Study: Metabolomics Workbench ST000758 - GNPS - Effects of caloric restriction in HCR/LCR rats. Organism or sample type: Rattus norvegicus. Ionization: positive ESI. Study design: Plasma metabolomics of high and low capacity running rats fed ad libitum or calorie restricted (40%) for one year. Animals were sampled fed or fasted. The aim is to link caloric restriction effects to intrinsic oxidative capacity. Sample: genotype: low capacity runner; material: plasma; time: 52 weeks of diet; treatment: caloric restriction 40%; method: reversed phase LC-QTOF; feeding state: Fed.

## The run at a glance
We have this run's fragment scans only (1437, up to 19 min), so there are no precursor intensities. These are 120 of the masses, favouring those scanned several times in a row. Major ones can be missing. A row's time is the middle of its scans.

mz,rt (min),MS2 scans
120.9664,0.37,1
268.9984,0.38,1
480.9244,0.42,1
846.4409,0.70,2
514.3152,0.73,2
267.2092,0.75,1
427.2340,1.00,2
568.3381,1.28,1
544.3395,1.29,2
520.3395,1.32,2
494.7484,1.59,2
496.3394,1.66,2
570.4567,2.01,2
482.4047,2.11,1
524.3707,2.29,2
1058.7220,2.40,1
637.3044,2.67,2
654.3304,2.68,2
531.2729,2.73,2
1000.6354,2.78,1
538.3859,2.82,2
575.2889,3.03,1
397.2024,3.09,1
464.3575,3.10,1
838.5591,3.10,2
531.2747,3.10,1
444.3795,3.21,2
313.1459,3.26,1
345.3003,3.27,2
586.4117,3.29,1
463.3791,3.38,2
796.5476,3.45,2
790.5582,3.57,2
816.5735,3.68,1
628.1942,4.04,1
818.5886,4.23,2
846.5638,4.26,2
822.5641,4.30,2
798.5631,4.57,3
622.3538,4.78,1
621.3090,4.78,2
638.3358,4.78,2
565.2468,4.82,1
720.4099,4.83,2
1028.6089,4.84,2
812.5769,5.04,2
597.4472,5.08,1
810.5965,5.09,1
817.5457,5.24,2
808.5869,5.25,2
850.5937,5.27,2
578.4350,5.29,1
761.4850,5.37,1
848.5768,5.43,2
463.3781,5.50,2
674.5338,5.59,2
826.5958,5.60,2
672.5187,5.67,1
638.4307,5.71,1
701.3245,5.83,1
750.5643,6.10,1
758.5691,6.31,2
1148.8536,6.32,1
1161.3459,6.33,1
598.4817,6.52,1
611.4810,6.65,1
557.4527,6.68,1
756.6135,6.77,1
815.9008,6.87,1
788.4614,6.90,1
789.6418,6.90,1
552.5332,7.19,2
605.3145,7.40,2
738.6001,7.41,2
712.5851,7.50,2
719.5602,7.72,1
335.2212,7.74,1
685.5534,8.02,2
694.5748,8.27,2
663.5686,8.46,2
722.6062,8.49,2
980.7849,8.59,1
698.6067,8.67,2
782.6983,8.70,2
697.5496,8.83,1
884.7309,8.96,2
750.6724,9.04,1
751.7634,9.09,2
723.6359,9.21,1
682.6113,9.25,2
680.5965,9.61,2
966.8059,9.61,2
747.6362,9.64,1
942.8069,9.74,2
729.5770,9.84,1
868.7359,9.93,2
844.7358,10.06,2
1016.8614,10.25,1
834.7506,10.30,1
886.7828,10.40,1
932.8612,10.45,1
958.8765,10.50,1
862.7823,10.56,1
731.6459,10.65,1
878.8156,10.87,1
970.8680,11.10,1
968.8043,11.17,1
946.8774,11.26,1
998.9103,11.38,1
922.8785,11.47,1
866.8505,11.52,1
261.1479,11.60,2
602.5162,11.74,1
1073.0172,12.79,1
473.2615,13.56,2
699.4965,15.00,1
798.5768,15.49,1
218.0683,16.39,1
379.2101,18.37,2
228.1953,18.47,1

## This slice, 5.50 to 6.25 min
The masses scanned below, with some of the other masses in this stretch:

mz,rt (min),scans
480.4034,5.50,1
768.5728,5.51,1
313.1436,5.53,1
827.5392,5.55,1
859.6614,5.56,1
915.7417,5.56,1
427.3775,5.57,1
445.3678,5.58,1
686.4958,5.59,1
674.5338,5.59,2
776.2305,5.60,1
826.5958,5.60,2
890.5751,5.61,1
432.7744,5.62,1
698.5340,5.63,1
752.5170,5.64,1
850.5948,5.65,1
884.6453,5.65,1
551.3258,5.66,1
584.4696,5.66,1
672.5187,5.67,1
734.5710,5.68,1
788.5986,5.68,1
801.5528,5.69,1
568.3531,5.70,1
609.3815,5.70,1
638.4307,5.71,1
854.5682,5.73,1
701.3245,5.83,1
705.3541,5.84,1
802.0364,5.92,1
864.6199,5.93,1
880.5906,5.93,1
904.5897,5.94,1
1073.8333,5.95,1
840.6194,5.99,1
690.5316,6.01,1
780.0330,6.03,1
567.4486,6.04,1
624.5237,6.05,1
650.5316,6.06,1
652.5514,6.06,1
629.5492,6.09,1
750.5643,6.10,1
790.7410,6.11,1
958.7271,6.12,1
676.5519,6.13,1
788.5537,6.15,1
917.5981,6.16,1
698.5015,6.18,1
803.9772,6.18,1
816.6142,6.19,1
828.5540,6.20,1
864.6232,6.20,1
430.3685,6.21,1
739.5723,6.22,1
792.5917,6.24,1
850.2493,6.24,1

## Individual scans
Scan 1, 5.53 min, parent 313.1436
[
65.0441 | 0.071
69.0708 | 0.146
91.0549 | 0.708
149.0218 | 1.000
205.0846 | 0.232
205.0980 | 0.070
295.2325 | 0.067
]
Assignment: Best ion formula, uncertain: C19H21O4+. This scan alone may not settle the call. (p = 0.88).
Annotated peaks: 69.0708 = C5H9+; 91.0549 = C7H7+; 205.0846 = C12H13O3+

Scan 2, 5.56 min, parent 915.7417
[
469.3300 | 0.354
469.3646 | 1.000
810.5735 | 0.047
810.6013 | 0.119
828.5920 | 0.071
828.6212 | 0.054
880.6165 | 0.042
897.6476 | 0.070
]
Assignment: Best ion formula, uncertain: C58H100NaO6+. This scan alone may not settle the call. (p = 0.73)

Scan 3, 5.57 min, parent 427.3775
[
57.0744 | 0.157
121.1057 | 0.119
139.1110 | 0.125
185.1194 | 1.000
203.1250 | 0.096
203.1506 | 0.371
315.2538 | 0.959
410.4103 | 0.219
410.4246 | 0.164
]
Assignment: Ion formula C26H51O4+; adduct and structure open. This scan alone may not settle the call.

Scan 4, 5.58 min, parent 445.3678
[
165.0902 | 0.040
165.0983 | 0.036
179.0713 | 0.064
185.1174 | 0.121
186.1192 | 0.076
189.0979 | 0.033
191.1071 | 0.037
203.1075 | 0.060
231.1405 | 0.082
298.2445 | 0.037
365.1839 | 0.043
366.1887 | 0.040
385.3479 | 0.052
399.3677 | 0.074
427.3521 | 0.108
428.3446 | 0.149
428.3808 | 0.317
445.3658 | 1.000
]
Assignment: Ion formula C29H49O3+; adduct and structure open. This scan alone may not settle the call.

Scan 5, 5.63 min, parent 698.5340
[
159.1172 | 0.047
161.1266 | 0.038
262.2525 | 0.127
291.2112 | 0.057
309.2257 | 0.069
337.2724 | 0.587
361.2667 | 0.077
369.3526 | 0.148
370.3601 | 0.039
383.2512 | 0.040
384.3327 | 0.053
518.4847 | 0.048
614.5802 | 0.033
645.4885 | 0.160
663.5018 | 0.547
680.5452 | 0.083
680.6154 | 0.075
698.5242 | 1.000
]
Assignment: Mass differences fit H2O + NH3 to 663.5018. By mass alone: 159.1172 C12H15+.

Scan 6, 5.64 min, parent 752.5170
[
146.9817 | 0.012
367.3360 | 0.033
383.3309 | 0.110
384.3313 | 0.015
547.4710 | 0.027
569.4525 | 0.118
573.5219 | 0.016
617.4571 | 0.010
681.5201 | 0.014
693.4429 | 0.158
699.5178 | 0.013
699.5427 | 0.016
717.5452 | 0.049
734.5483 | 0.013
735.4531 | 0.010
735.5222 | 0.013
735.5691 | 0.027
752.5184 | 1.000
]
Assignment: Best ion formula, uncertain: C40H76NNaO8P+. (p = 0.62).
Annotated peaks: 146.9817 = C2H5NaO4P+; 693.4429 = C37H67NaO8P+ (loss of C3H9N); 752.5184 = C40H76NNaO8P+ (precursor)

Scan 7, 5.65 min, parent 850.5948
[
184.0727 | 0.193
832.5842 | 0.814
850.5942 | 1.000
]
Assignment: Tentatively the lipid PC 40:6;O (C48H84NO9P, [M+H]+). (p = 0.53).
Annotated peaks: 184.0727 = C5H15NO4P+; 832.5842 = C48H83NO8P+ (loss of H2O); 850.5942 = C48H85NO9P+ (precursor)

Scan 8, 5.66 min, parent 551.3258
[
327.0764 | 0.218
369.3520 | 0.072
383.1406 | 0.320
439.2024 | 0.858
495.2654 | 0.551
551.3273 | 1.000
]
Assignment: Tentatively bis(2,4-ditert-butylphenyl) phenyl phosphate, CC(C)(C)c1ccc(OP(=O)(Oc2ccccc2)Oc2ccc(C(C)(C)C)cc2C(C)(C)C)c(C(C)(C)C)c1 (C34H47O4P, [M+H]+). (p = 0.55).
Annotated peaks: 327.0764 = C18H16O4P+; 383.1406 = C22H24O4P+; 439.2024 = C26H32O4P+; 495.2654 = C30H40O4P+ (loss of C4H8); 551.3273 = C34H48O4P+ (precursor)
Structure candidates for C34H47O4P [M+H]+, most likely first: bis(2,4-ditert-butylphenyl) phenyl phosphate, CC(C)(C)c1ccc(OP(=O)(Oc2ccccc2)Oc2ccc(C(C)(C)C)cc2C(C)(C)C)c(C(C)(C)C)c1, p=55%; something else, p=45%

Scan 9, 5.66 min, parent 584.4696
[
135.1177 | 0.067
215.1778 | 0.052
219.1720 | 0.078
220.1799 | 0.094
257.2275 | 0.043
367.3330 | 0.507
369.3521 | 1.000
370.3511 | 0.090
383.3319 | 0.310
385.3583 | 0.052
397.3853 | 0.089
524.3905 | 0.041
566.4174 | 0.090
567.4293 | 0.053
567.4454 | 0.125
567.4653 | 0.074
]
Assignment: Mass differences fit NH3 to 567.4454. By mass alone: 135.1177 C10H15+.

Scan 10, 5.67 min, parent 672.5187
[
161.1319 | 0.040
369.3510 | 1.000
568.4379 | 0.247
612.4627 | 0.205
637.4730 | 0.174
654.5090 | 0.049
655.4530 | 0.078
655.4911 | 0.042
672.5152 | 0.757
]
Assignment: Best ion formula, uncertain: C39H71NNaO6+. Another ion of the same compound would help confirm this. (p = 0.55).
Annotated peaks: 161.1319 = C12H17+; 612.4627 = C36H63NNaO5+ (loss of C3H8O); 654.5090 = C39H69NNaO5+ (loss of H2O); 655.4911 = C39H68NaO6+ (loss of NH3); 672.5152 = C39H71NNaO6+ (precursor)

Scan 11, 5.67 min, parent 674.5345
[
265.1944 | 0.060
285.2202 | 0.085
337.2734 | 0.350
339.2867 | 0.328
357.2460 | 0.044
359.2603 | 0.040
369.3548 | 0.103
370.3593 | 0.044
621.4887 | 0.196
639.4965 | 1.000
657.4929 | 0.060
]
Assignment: Best ion formula, uncertain: C41H72NO6+.
Annotated peaks: 265.1944 = C20H25+; 285.2202 = C20H29O+; 337.2734 = C21H37O3+; 621.4887 = C41H65O4+ (loss of 2 H2O + NH3); 639.4965 = C41H67O5+ (loss of H2O + NH3)

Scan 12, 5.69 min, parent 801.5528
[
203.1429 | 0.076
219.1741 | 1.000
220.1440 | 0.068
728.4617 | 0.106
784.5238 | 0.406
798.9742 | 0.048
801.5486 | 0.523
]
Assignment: Tentatively Irganox 3114, CC(C)(C)c1cc(Cn2c(=O)n(Cc3cc(C(C)(C)C)c(O)c(C(C)(C)C)c3)c(=O)n(Cc3cc(C(C)(C)C)c(O)c(C(C)(C)C)c3)c2=O)cc(C(C)(C)C)c1O (C48H69N3O6, [M+NH4]+). (p = 0.66). Class: Benzene and substituted derivatives.
Annotated peaks: 203.1429 = C14H19O+; 219.1741 = C15H23O+; 220.1440 = C12H18N3O+; 728.4617 = C44H62N3O6+ (loss of C4H11N); 784.5238 = C48H70N3O6+ (loss of NH3); 801.5486 = C48H73N4O6+ (precursor)
Structure candidates for C48H69N3O6 [M+NH4]+, most likely first: Irganox 3114, CC(C)(C)c1cc(Cn2c(=O)n(Cc3cc(C(C)(C)C)c(O)c(C(C)(C)C)c3)c(=O)n(Cc3cc(C(C)(C)C)c(O)c(C(C)(C)C)c3)c2=O)cc(C(C)(C)C)c1O, p=66%; something else, p=34%

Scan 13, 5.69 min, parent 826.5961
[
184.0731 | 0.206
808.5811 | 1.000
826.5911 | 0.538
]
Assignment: Ion C46H85NO9P+, likely [M+H]+ of C46H84NO9P; structure open. (p = 0.84). Class: Glycerophospholipids.
Annotated peaks: 184.0731 = C5H15NO4P+; 808.5811 = C46H83NO8P+ (loss of H2O); 826.5911 = C46H85NO9P+ (precursor)

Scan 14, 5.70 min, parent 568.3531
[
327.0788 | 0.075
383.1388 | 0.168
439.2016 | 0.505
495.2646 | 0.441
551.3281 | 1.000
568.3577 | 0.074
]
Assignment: Comes out with scan 8, and together they fit one molecule, C34H47O4P, as [M+H]+ there and [M+NH4]+ here. The ion is then C34H51NO4P+.
Annotated peaks: 327.0788 = C18H16O4P+; 383.1388 = C22H24O4P+; 439.2016 = C26H32O4P+; 495.2646 = C30H40O4P+ (loss of C4H11N); 551.3281 = C34H48O4P+ (loss of NH3); 568.3577 = C34H51NO4P+ (precursor)
Structure candidates for C34H47O4P [M+NH4]+, most likely first: bis(2,4-ditert-butylphenyl) phenyl phosphate, CC(C)(C)c1ccc(OP(=O)(Oc2ccccc2)Oc2ccc(C(C)(C)C)cc2C(C)(C)C)c(C(C)(C)C)c1, p=22%; CC(C)(C)c1ccc(OP(=O)(Oc2ccc(C(C)(C)C)cc2)Oc2ccc(C(C)(C)C)cc2C(C)(C)C)cc1 (in silico), p=12%; something else, p=66%

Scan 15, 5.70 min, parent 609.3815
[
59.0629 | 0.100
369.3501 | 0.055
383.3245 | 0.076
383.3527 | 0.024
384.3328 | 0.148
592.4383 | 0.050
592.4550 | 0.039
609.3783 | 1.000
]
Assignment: Best ion formula, uncertain: C36H54N2O4P+. Another ion of the same compound would help confirm this.

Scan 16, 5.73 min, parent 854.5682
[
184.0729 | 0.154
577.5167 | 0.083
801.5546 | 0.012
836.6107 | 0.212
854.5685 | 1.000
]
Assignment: Best ion formula, uncertain: C50H81NO8P+. (p = 0.73).
Annotated peaks: 184.0729 = C5H15NO4P+; 577.5167 = C37H69O4+; 854.5685 = C50H81NO8P+ (precursor)

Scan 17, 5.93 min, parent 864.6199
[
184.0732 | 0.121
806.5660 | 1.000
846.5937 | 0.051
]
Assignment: Tentatively the lipid Hex2Cer 34:1;O2 (C46H87NO13, [M+H]+). The selected precursor is its M+2 isotope peak. (p = 0.51)

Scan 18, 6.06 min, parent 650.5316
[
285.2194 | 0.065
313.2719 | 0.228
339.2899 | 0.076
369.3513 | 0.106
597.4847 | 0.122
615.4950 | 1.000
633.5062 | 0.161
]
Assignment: Tentative formulas, best first: C39H72NO6+, score 0.62. If right, neutral C39H68O6, [M+NH4]+. Under C39H72NO6+: assigned product ions: 633.5062 C39H69O6+, 615.4950 C39H67O5+, 597.4847 C39H65O4+, 369.3513 C27H45+, 339.2899 C21H39O3+, 313.2719 C19H37O3+, 285.2194 C20H29O+. Mass differences fit NH3 to 633.5062, H2O + NH3 to 615.4950.

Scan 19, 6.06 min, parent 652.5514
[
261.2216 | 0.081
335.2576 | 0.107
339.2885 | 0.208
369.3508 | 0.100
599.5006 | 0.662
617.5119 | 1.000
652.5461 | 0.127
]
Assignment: Best ion formula, uncertain: C39H74NO6+.
Annotated peaks: 261.2216 = C18H29O+; 335.2576 = C21H35O3+; 339.2885 = C21H39O3+; 599.5006 = C39H67O4+ (loss of 2 H2O + NH3); 617.5119 = C39H69O5+ (loss of H2O + NH3); 652.5461 = C39H74NO6+ (precursor)

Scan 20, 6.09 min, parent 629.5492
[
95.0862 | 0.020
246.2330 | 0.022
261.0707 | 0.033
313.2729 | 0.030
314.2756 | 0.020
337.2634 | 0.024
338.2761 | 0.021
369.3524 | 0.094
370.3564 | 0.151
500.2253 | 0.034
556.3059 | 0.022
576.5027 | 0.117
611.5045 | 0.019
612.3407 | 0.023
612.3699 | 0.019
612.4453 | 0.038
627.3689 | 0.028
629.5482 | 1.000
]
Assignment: Best ion formula, uncertain: C41H73O4+.

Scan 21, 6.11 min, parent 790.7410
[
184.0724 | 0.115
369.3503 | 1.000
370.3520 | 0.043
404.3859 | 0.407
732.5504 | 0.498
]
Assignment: Best ion formula, uncertain: C54H96NO2+. (p = 0.58).
Annotated peaks: 369.3503 = C27H45+; 404.3859 = C27H50NO+

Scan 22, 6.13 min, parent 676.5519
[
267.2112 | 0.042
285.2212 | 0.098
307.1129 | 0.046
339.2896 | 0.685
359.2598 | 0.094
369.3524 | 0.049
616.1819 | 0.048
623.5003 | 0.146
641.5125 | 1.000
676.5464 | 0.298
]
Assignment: Ion C41H74NO6+, likely [M+NH4]+ of C41H70O6; structure open. (p = 0.96). Class: Glycerolipids.
Annotated peaks: 267.2112 = C20H27+; 285.2212 = C20H29O+; 339.2896 = C21H39O3+; 359.2598 = C23H35O3+; 369.3524 = C27H45+; 623.5003 = C41H67O4+ (loss of 2 H2O + NH3); 641.5125 = C41H69O5+ (loss of H2O + NH3); 676.5464 = C41H74NO6+ (precursor)

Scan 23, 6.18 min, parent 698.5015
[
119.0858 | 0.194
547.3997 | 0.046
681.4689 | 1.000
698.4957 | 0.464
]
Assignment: Tentative formulas, best first: C42H68NO7+, score 0.12. By mass alone: 119.0858 C9H11+.

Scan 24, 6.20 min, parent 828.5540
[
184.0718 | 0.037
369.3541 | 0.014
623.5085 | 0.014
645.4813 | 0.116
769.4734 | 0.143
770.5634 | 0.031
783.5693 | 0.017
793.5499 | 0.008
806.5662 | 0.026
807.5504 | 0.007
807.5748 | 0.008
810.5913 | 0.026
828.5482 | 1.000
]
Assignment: Ion C46H80NNaO8P+, likely [M+Na]+ of C46H80NO8P; structure open. (p = 0.90). Class: Glycerophospholipids.
Annotated peaks: 369.3541 = C27H45+; 769.4734 = C43H71NaO8P+ (loss of C3H9N); 828.5482 = C46H80NNaO8P+ (precursor)

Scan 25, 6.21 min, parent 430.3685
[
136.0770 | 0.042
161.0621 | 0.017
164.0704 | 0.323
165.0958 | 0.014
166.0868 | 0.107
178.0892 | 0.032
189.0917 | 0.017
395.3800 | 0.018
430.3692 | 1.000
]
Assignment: Tentative formulas, best first: C28H48NO2+, score 0.70. If right, neutral C28H47NO2, [M+H]+. Under C28H48NO2+: fragments: 189.0917 C12H13O2+, 166.0868 C9H12NO2+, 164.0704 C9H10NO2+.

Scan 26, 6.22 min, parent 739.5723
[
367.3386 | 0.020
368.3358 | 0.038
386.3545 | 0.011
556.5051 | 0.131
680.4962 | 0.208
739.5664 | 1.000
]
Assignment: Ion C40H81N2NaO6P+, likely [M+Na]+ of C40H81N2O6P; structure open. (p = 0.87).
Annotated peaks: 367.3386 = C27H43+; 680.4962 = C37H72NNaO6P+ (loss of C3H9N); 739.5664 = C40H81N2NaO6P+ (precursor)

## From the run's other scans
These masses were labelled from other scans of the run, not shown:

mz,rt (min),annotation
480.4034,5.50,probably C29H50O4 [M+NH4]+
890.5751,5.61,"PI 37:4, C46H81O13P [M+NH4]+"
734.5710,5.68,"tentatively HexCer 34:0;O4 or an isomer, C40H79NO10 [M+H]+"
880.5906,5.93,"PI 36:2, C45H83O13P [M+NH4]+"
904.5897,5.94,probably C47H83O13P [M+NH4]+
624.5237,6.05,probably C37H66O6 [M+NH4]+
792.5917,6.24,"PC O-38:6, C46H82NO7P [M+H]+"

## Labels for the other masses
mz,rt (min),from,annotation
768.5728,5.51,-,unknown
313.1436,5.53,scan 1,tentatively C19H21O4+
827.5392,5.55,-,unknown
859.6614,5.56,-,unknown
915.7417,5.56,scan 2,tentatively C58H100NaO6+
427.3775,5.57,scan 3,probably C26H51O4+
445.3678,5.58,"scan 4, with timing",probably [M+H-H2O]+ of the molecule that gives 480.4034 (C29H50O4)
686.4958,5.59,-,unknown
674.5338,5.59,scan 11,tentatively C41H72NO6+
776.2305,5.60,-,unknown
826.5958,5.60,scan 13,probably C46H84NO9P [M+H]+
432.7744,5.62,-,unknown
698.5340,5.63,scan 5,unknown
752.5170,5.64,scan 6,tentatively C40H76NNaO8P+
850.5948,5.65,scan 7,"tentatively PC 40:6;O, C48H84NO9P [M+H]+"
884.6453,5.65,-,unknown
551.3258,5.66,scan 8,"tentatively bis(2,4-ditert-butylphenyl) phenyl phosphate, C34H47O4P [M+H]+, usually a lab contaminant"
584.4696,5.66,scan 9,unknown
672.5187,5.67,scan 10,tentatively C39H71NNaO6+
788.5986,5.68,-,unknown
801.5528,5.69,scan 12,"tentatively Irganox 3114, C48H69N3O6 [M+NH4]+, usually a lab contaminant"
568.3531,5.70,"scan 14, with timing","probably [M+NH4]+ of the molecule that gives 551.3258 (tentatively bis(2,4-ditert-butylphenyl) phenyl phosphate), usually a lab contaminant"
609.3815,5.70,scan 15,tentatively C36H54N2O4P+
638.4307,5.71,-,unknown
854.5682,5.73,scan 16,tentatively C50H81NO8P+
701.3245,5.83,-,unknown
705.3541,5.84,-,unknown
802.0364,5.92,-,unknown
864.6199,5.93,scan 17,perhaps an isotope peak of C46H88NO13+
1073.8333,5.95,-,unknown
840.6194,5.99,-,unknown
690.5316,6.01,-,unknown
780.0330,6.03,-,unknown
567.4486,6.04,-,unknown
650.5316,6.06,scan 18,unknown
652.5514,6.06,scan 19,tentatively C39H74NO6+
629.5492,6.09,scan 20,tentatively C41H73O4+
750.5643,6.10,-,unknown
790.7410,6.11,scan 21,tentatively C54H96NO2+
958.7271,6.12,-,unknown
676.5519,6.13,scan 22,probably C41H70O6 [M+NH4]+
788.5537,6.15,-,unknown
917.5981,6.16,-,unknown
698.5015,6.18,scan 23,unknown
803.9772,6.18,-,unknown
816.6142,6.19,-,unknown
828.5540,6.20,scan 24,probably C46H80NO8P [M+Na]+
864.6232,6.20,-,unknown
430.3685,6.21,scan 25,unknown
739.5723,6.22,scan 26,probably C40H81N2O6P [M+Na]+
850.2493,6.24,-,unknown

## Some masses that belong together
- At 5.50 min, 2 masses probably come from one molecule, C29H50O4: 480.4034 [M+NH4]+ and 445.3678 [M+H-H2O]+.
- At 5.66 min, 2 masses probably come from one molecule, tentatively bis(2,4-ditert-butylphenyl) phenyl phosphate (C34H47O4P), usually a lab contaminant: 551.3258 [M+H]+ and 568.3531 [M+NH4]+.